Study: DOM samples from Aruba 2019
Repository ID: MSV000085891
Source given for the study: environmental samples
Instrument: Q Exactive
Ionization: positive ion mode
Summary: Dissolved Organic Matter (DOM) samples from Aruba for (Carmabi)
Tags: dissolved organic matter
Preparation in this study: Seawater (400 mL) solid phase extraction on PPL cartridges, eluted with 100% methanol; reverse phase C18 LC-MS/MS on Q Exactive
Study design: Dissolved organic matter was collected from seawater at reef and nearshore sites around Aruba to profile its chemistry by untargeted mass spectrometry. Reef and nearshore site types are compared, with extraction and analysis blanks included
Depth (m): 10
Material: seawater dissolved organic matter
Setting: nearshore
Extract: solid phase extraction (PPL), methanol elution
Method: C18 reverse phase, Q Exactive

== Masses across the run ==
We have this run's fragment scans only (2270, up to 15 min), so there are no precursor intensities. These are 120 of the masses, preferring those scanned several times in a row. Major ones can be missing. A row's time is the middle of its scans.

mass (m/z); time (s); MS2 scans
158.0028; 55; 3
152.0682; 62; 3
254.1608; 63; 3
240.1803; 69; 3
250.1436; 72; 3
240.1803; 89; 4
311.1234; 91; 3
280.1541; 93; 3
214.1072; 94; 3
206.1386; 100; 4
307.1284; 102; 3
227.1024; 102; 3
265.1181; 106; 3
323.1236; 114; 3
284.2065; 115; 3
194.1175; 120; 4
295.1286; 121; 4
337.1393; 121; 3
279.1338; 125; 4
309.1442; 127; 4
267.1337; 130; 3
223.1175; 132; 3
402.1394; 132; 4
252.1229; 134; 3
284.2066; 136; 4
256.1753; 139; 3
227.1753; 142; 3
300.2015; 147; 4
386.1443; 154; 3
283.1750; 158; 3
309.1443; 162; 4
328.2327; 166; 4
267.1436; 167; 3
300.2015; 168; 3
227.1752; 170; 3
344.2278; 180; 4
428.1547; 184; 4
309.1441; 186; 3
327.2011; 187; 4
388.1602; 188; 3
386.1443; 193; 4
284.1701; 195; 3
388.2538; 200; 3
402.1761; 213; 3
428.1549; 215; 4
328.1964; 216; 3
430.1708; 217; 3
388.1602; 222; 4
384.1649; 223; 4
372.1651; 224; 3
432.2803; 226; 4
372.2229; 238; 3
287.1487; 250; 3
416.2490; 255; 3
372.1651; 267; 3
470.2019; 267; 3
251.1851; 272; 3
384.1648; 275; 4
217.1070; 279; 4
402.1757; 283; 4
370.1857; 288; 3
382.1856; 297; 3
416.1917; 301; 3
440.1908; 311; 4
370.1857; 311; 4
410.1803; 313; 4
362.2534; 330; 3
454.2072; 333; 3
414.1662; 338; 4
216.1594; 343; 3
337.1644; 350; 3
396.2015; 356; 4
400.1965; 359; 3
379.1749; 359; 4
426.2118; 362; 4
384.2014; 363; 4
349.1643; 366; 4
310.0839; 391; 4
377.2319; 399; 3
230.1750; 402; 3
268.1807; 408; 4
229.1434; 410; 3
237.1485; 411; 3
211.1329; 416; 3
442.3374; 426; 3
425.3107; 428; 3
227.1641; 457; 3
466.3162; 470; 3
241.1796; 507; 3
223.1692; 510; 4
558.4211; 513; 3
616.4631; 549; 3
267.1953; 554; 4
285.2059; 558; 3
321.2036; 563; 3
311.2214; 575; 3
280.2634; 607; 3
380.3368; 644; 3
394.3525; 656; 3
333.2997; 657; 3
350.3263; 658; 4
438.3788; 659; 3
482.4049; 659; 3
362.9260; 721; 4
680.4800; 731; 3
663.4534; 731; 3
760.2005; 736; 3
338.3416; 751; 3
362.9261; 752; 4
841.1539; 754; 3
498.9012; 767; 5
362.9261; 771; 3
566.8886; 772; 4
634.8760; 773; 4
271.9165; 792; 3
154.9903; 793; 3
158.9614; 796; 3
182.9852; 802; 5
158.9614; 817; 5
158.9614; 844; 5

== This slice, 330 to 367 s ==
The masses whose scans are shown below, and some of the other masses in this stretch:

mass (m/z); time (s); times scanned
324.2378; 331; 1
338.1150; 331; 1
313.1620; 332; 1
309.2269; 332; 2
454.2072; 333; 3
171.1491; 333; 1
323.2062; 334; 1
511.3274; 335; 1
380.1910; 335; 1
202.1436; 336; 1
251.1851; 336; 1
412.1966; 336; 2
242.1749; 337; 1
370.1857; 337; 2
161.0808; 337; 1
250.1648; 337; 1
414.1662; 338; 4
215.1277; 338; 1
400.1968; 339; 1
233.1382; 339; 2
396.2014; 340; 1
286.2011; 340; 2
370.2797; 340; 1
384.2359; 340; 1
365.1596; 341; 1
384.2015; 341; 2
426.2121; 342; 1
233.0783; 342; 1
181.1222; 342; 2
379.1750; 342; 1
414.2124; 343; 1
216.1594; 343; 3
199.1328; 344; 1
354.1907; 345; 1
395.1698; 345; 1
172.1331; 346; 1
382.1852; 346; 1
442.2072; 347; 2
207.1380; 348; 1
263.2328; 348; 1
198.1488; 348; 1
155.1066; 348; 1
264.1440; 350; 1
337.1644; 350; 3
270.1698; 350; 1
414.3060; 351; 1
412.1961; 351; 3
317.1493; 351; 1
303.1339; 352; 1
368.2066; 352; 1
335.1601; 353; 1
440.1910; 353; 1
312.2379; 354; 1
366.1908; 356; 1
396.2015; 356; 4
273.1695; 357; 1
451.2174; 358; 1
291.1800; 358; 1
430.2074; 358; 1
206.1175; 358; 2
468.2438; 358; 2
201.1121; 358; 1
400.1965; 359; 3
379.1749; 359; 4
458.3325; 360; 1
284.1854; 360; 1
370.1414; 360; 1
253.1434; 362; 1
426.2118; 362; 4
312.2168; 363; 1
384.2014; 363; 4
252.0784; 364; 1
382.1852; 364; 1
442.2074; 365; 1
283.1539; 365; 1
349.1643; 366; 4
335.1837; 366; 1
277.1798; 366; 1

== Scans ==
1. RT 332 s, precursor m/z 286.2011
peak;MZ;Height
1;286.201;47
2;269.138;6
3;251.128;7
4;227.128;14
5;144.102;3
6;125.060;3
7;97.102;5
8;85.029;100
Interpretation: Fragments: 227.128 C12H19O4+, 97.102 C7H13+, 85.029 C4H5O2+. acylcarnitine; CAR 8:1; C15H27NO4; [M+H]+. The chain is known only by its carbons and double bonds.

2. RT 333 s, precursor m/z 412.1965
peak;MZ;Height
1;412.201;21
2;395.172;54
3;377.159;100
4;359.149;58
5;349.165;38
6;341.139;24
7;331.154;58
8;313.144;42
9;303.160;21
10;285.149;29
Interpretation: Assigned product ions: 377.159 C20H25O7+, 359.149 C20H23O6+. Likely formula C20H26O8 ([M+NH4]+, ion C20H30NO8+).

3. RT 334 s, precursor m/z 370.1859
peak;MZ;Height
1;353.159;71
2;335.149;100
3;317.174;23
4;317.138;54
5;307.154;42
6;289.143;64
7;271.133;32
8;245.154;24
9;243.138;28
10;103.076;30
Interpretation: Peaks explained: 335.149 C18H23O6+, 317.138 C18H21O5+, 307.154 C17H23O5+, 289.143 C17H21O4+. Likely formula C18H24O7 ([M+NH4]+, ion C18H28NO7+).

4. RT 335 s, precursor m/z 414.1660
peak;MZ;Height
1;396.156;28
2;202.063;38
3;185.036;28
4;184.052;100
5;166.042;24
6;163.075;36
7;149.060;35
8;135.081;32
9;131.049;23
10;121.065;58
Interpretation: Assigned product ions: 163.075 C10H11O2+, 121.065 C8H9O+. Formula C21H23N3O6 ([M+H]+), rings plus double bonds: 12. No structure assigned.

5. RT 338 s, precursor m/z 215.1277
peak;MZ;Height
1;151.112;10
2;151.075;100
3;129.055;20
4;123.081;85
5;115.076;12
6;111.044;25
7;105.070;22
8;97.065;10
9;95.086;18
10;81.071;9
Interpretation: Assigned product ions: 151.075 C9H11O2+, 123.081 C8H11O+, 111.044 C6H7O2+. Composition C11H19O4+; not identified further.

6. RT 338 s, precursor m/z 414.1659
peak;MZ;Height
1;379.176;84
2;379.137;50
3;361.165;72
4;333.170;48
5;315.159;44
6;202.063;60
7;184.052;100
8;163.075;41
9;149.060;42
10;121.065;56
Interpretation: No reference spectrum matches. No confident formula. By mass alone: 121.065 C8H9O+.

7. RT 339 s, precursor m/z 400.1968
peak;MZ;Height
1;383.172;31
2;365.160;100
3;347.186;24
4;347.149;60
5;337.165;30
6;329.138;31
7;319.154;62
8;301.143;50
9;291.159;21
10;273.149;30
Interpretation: Assigned ions: 383.172 C19H27O8+, 365.160 C19H25O7+, 347.149 C19H23O6+, 319.154 C18H23O5+, 301.143 C18H21O4+, 273.149 C17H21O3+. Likely formula C19H26O8 ([M+NH4]+, ion C19H30NO8+).

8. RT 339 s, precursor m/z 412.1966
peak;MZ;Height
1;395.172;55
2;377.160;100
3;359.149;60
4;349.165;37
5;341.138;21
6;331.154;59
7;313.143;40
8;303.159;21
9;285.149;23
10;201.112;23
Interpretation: Assigned ions: 377.160 C20H25O7+, 359.149 C20H23O6+. Likely formula C20H26O8 ([M+NH4]+, ion C20H30NO8+).

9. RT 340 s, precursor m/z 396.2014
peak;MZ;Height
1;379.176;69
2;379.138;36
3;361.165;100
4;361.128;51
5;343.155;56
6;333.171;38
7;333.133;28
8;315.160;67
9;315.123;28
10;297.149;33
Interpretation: Fragments: 379.176 C20H27O7+, 361.165 C20H25O6+, 343.155 C20H23O5+, 333.171 C19H25O5+, 315.160 C19H23O4+, 297.149 C19H21O3+. Likely formula C20H26O7 ([M+NH4]+, ion C20H30NO7+).

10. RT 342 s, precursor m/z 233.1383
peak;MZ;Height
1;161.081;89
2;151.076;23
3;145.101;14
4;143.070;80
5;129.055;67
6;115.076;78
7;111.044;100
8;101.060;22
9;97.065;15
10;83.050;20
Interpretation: Peaks explained: 161.081 C7H13O4+, 111.044 C6H7O2+. Likely formula C11H20O5 ([M+H]+, ion C11H21O5+).
Chance of each structure for C11H20O5 [M+H]+: 6-O-(4-hydroxybutyl) 1-O-methyl hexanedioate, COC(=O)CCCCC(=O)OCCCCO 15% | 7-(4-hydroxybutoxy)-7-oxoheptanoic acid, O=C(O)CCCCCC(=O)OCCCCO 9% | 7-(3-hydroxybutoxy)-7-oxoheptanoic acid, CC(O)CCOC(=O)CCCCCC(=O)O 4% | other 72%

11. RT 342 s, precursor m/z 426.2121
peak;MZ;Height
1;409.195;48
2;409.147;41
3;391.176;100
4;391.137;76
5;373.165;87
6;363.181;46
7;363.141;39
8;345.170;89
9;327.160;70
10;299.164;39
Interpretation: Likely formula C21H28O8 ([M+NH4]+, ion C21H32NO8+).

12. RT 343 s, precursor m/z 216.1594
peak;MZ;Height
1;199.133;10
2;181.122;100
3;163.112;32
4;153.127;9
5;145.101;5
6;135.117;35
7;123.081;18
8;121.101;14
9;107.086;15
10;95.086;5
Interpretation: Fragment formulas: 181.122 C11H17O2+, 163.112 C11H15O+, 135.117 C10H15+. Likely formula C11H18O3 ([M+NH4]+, ion C11H22NO3+).
Chance of each structure for C11H18O3 [M+NH4]+: 5-(6-oxoheptyl)oxolan-2-one, CC(=O)CCCCCC1CCC(=O)O1 30% | undecane-2,5,10-trione, CC(=O)CCCCC(=O)CCC(C)=O 12% | CC(=O)CCCCC1OC(=O)CC1C (in silico) 4% | other 54%

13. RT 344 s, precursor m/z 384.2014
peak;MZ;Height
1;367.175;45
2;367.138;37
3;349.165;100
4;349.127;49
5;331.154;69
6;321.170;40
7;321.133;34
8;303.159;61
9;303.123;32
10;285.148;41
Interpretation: Likely formula C19H26O7 ([M+NH4]+, ion C19H30NO7+).

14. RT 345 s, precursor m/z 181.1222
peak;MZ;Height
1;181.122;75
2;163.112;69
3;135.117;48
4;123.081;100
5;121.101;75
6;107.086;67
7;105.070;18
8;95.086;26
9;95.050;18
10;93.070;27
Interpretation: Comes out with scan 12, and the two masses fit one molecule, C11H18O3, as [M+NH4]+ there and [M+H-H2O]+ here. The ion is then C11H17O2+.

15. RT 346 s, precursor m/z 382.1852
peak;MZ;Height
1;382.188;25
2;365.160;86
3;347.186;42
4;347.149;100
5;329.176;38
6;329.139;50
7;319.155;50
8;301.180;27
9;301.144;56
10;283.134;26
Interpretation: Fragment formulas: 365.160 C19H25O7+, 347.149 C19H23O6+. Likely formula C19H24O7 ([M+NH4]+, ion C19H28NO7+).

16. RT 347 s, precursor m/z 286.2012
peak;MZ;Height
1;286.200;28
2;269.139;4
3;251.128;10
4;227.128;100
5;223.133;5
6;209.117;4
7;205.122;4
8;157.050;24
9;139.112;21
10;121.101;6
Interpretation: Assigned ions: 227.128 C12H19O4+, 157.050 C7H9O4+. Composition C15H28NO4+; not identified further.

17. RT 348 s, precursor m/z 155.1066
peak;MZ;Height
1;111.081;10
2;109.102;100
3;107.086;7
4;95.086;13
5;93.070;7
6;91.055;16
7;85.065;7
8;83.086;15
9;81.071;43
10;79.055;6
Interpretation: Assigned product ions: 109.102 C8H13+, 91.055 C7H7+, 83.086 C6H11+, 81.071 C6H9+. Likely formula C9H14O2 ([M+H]+, ion C9H15O2+).
Chance of each structure for C9H14O2 [M+H]+: 3-ethyl-2-ethylidenepentanedial, CC=C(C=O)C(CC)CC=O 6% | 5,5-dimethyl-3-methylideneoxepan-2-one, C=C1CC(C)(C)CCOC1=O 3% | 3-methylidene-4-propan-2-yloxan-2-one, C=C1C(=O)OCCC1C(C)C 3% | other 88%

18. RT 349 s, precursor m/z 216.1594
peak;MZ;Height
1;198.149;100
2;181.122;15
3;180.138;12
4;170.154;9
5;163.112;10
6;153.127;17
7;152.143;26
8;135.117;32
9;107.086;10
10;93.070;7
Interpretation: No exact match. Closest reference: a known compound, CCCC(C)CC(CN)CC(=O)O ([M+H]+ 188.1645), shifted by +27.9949 (+CO). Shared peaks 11, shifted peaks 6. That gives C11H21NO3 ([M+H]+). The formula is firmer than the structure.

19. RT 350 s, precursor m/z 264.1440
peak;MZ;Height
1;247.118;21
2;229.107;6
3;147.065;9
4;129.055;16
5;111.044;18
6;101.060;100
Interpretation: Peaks explained: 247.118 C11H19O6+, 229.107 C11H17O5+, 147.065 C6H11O4+, 129.055 C6H9O3+, 111.044 C6H7O2+, 101.060 C5H9O2+. Composition C11H22NO6+; not identified further.

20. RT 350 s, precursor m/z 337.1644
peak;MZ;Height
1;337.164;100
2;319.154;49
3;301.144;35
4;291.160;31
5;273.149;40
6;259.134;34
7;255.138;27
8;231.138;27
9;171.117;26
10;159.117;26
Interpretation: Assigned ions: 319.154 C18H23O5+, 301.144 C18H21O4+, 273.149 C17H21O3+. Composition C18H25O6+; not identified further.

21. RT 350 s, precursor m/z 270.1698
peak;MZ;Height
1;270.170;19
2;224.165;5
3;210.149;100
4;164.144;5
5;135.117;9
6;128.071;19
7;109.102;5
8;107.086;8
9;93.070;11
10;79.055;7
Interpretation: Assigned product ions: 210.149 C12H20NO2+, 135.117 C10H15+, 128.071 C6H10NO2+, 93.070 C7H9+. Likely formula C14H23NO4 ([M+H]+, ion C14H24NO4+).
Chance of each structure for C14H23NO4 [M+H]+: CC(C)=CCCC(C)=CCNC(CC(=O)O)C(=O)O 8% | CCC=CCC=CCCCNC(CC(=O)O)C(=O)O (in silico) 3% | other 89%

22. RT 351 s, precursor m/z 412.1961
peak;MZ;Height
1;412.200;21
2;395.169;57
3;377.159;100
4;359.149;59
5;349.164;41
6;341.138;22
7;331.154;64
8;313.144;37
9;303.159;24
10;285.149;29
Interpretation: Assigned product ions: 377.159 C20H25O7+, 359.149 C20H23O6+, 331.154 C19H23O5+. Likely formula C20H26O8 ([M+NH4]+, ion C20H30NO8+).

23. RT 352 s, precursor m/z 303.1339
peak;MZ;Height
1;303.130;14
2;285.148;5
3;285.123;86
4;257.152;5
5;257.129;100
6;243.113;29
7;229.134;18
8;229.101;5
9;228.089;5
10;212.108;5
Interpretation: Fragments: 285.123 C16H17N2O3+, 257.129 C15H17N2O2+, 243.113 C14H15N2O2+, 229.134 C14H17N2O+. Composition C16H19N2O4+; not identified further.

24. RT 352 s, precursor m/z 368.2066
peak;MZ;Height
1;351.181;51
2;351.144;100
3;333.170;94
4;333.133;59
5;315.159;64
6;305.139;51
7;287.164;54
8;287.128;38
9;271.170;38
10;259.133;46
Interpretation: Fragments: 351.181 C19H27O6+, 333.170 C19H25O5+, 315.159 C19H23O4+, 305.139 C17H21O5+, 287.164 C18H23O3+, 259.133 C16H19O3+. Likely formula C19H26O6 ([M+NH4]+, ion C19H30NO6+).

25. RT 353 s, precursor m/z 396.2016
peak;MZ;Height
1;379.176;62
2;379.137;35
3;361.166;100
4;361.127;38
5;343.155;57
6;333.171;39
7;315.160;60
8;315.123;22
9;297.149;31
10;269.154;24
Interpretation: Fragments: 379.176 C20H27O7+, 361.166 C20H25O6+, 315.160 C19H23O4+. Composition C20H30NO7+; not identified further.

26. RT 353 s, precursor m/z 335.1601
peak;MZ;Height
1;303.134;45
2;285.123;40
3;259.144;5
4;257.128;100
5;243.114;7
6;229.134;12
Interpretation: Assigned ions: 303.134 C16H19N2O4+, 285.123 C16H17N2O3+, 257.128 C15H17N2O2+, 229.134 C14H17N2O+. Likely formula C17H22N2O5 ([M+H]+, ion C17H23N2O5+).

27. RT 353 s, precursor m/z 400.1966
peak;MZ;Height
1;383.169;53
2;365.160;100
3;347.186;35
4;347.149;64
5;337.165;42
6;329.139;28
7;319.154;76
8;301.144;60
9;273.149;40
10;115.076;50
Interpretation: Fragments: 365.160 C19H25O7+, 347.149 C19H23O6+, 337.165 C18H25O6+, 319.154 C18H23O5+, 301.144 C18H21O4+, 115.076 C6H11O2+. Likely formula C19H26O8 ([M+NH4]+, ion C19H30NO8+).

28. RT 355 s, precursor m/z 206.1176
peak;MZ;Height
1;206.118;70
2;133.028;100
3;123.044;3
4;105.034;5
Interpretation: Peaks explained: 133.028 C8H5O2+, 105.034 C7H5O+. Composition C12H16NO2+; not identified further. Class: Benzene and substituted derivatives.

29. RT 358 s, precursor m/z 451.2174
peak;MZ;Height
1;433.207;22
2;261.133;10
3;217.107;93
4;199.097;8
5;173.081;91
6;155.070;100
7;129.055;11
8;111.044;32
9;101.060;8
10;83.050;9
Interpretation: Likely formula C20H34O11 ([M+H]+, ion C20H35O11+). Class: Carboxylic acids and derivatives.
Chance of each structure for C20H34O11 [M+H]+: O=C(O)CCCCC(=O)OCCOCCOC(=O)CCCCC(=O)OCCOCCO (in silico) 8% | O=C(CCCCC(=O)OCCOCCOC(=O)CCCCC(=O)OCCO)OCCO (in silico) 6% | other 86%

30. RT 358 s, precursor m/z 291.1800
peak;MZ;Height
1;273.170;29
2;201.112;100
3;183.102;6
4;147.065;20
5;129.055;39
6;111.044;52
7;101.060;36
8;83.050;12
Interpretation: Peaks explained: 201.112 C10H17O4+, 129.055 C6H9O3+, 111.044 C6H7O2+. Likely formula C14H26O6 ([M+H]+, ion C14H27O6+). Class: Fatty Acyls.
Chance of each structure for C14H26O6 [M+H]+: AA-BD2 linear, O=C(CCCCC(=O)OCCCCO)OCCCCO 12% | bis(3-hydroxybutyl) hexanedioate, CC(O)CCOC(=O)CCCCC(=O)OCCC(C)O 6% | bis(3-hydroxy-2-methylpropyl) hexanedioate, CC(CO)COC(=O)CCCCC(=O)OCC(C)CO 3% | other 79%

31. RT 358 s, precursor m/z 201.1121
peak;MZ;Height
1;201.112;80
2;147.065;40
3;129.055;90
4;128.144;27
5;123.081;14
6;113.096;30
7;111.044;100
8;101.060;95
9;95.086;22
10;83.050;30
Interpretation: Assigned product ions: 147.065 C6H11O4+, 129.055 C6H9O3+, 113.096 C7H13O+, 111.044 C6H7O2+, 101.060 C5H9O2+, 83.050 C5H7O+. Composition C10H17O4+; not identified further.

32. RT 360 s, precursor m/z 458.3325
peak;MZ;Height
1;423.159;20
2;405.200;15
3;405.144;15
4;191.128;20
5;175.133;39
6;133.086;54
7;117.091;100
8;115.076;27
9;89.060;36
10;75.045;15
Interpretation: Assigned ions: 175.133 C9H19O3+, 133.086 C6H13O3+, 117.091 C6H13O2+, 89.060 C4H9O2+. Likely formula C21H44O9 ([M+NH4]+, ion C21H48NO9+).
Chance of each structure for C21H44O9 [M+NH4]+: CC(CO)OCC(C)OCC(C)OCC(C)OCC(C)OCCOCCOCCO (in silico) 4% | CC(CO)OCC(C)OCC(C)OCC(C)OCC(C)OCC(C)OCC(O)CO 3% | OCCCOCCCOCCCOCCCOCCCOCCCOCC(O)CO (in silico) 3% | other 90%

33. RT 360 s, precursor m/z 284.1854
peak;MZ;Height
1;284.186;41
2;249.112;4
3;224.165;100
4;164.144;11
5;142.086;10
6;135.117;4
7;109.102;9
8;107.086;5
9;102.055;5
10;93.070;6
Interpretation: Fragments: 224.165 C13H22NO2+, 164.144 C11H18N+, 142.086 C7H12NO2+. Composition C15H26NO4+; not identified further.

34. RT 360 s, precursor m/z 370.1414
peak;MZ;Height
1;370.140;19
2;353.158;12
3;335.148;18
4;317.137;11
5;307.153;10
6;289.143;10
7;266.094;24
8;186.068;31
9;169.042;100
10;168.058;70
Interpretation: Assigned ions: 169.042 C9H10ClO+, 168.058 C9H11ClN+. Composition C18H25ClNO5+; not identified further.

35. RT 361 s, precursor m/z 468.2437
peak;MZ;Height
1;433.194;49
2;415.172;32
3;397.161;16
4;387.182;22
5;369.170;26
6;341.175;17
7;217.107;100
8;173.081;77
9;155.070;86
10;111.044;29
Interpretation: Appears at about the same time as scan 29, and together they fit one molecule, C20H34O11, as [M+H]+ there and [M+NH4]+ here. The ion is then C20H38NO11+.
Chance of each structure for C20H34O11 [M+NH4]+: O=C(O)CCCCC(=O)OCCOCCOCCOCCOC(=O)CCCCC(=O)O 36% | other 64%

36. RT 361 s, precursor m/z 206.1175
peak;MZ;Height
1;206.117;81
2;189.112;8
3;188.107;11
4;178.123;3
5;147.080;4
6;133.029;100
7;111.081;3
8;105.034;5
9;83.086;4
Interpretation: Composition C12H16NO2+; not identified further. Class: Benzene and substituted derivatives.
Chance of each structure for C12H15NO2 [M+H]+: N,N-diethyl-4-formylbenzamide, CCN(CC)C(=O)c1ccc(C=O)cc1 12% | other 88%

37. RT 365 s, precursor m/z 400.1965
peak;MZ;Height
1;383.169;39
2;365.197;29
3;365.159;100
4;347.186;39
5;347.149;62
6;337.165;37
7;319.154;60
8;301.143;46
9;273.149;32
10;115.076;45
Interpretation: Fragment formulas: 365.159 C19H25O7+, 347.149 C19H23O6+, 337.165 C18H25O6+, 319.154 C18H23O5+, 301.143 C18H21O4+, 115.076 C6H11O2+. Likely formula C19H26O8 ([M+NH4]+, ion C19H30NO8+).

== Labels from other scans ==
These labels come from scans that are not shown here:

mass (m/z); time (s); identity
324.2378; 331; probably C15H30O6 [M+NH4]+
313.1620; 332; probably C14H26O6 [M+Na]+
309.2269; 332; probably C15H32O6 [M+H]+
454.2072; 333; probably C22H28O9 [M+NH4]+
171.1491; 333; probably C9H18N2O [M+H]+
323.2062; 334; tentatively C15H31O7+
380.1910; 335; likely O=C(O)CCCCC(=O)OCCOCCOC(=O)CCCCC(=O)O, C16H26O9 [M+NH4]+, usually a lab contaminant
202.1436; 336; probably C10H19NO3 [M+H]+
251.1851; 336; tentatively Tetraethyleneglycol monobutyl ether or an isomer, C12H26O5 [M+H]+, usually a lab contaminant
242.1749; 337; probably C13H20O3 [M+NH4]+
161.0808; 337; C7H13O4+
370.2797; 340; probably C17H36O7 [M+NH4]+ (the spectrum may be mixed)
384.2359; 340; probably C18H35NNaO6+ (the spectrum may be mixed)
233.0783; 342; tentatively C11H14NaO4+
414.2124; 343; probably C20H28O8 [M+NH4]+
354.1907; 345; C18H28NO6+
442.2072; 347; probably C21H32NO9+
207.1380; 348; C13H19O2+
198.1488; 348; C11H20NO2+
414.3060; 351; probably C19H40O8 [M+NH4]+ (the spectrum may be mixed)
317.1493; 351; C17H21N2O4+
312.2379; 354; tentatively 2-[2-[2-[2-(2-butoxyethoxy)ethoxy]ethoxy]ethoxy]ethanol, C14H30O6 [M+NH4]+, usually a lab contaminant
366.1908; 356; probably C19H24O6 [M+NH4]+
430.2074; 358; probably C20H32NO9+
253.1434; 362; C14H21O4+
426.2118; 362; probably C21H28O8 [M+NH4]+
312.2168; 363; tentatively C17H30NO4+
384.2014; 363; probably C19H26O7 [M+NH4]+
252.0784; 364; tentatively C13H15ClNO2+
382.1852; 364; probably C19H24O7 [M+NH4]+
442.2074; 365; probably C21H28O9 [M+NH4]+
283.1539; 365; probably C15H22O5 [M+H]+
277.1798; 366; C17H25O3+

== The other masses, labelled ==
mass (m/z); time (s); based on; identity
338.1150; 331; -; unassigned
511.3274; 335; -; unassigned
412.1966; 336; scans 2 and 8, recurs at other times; probably C20H26O8 [M+NH4]+ (perhaps background, or a peak's tail)
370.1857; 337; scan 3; probably C18H24O7 [M+NH4]+
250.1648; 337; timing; probably [M+NH4]+ of the molecule that gives 233.1382 (C11H20O5)
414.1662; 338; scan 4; probably C21H23N3O6 [M+H]+
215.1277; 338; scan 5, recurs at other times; C11H19O4+ (perhaps background, or a peak's tail)
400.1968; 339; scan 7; probably C19H26O8 [M+NH4]+
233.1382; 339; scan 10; probably C11H20O5 [M+H]+
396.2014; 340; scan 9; probably C20H26O7 [M+NH4]+
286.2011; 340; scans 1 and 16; CAR 8:1, C15H27NO4 [M+H]+
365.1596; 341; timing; probably [M+H-H2O]+ of the molecule that gives 400.1968 (C19H26O8)
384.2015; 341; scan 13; probably C19H26O7 [M+NH4]+
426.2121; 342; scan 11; probably C21H28O8 [M+NH4]+
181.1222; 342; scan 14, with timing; probably [M+H-H2O]+ of the molecule that gives 216.1594 (C11H18O3)
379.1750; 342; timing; probably [M+H-H2O]+ of the molecule that gives 414.2124 (C20H28O8)
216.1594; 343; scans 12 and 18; probably C11H18O3 [M+NH4]+
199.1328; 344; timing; probably [M+H]+ of the molecule that gives 216.1594 (C11H18O3)
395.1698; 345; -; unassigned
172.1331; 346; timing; probably [M+NH4]+ of the molecule that gives 155.1066 (C9H14O2)
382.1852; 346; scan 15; probably C19H24O7 [M+NH4]+
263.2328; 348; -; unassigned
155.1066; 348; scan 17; probably C9H14O2 [M+H]+
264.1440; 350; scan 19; C11H22NO6+
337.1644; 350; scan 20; C18H25O6+
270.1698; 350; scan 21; probably C14H23NO4 [M+H]+
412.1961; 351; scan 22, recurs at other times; probably C20H26O8 [M+NH4]+ (perhaps background, or a peak's tail)
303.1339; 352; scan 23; C16H19N2O4+
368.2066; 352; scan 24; probably C19H26O6 [M+NH4]+
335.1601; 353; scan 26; probably C17H22N2O5 [M+H]+
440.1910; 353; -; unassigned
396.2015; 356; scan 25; C20H30NO7+
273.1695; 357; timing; probably [M+H-H2O]+ of the molecule that gives 291.1800 (C14H26O6)
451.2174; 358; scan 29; probably C20H34O11 [M+H]+
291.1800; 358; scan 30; probably C14H26O6 [M+H]+
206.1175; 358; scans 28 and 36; C12H16NO2+
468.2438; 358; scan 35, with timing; probably [M+NH4]+ of the molecule that gives 451.2174 (C20H34O11)
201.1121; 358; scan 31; C10H17O4+
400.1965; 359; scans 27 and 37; probably C19H26O8 [M+NH4]+
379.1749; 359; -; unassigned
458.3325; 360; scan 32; probably C21H44O9 [M+NH4]+
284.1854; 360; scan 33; C15H26NO4+
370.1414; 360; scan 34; C18H25ClNO5+
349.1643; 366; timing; probably [M+H-H2O]+ of the molecule that gives 384.2014 (C19H26O7)
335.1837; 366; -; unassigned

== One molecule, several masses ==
- At 339 s, 2 masses probably come from one molecule, C19H26O8: 400.1968 [M+NH4]+ and 365.1596 [M+H-H2O]+.
- At 339 s, 2 masses probably come from one molecule, C11H20O5: 233.1382 [M+H]+ and 250.1648 [M+NH4]+.
- At 343 s, 2 masses probably come from one molecule, C20H28O8: 414.2124 [M+NH4]+ and 379.1750 [M+H-H2O]+.
- At 343 s, 3 masses probably come from one molecule, C11H18O3: 216.1594 [M+NH4]+, 199.1328 [M+H]+ and 181.1222 [M+H-H2O]+.
- At 348 s, 2 masses probably come from one molecule, C9H14O2: 155.1066 [M+H]+ and 172.1331 [M+NH4]+.
- At 358 s, 2 masses probably come from one molecule, C20H34O11: 451.2174 [M+H]+ and 468.2438 [M+NH4]+.
- At 358 s, 2 masses probably come from one molecule, C14H26O6: 291.1800 [M+H]+ and 273.1695 [M+H-H2O]+.
- At 363 s, 2 masses probably come from one molecule, C19H26O7: 384.2014 [M+NH4]+ and 349.1643 [M+H-H2O]+.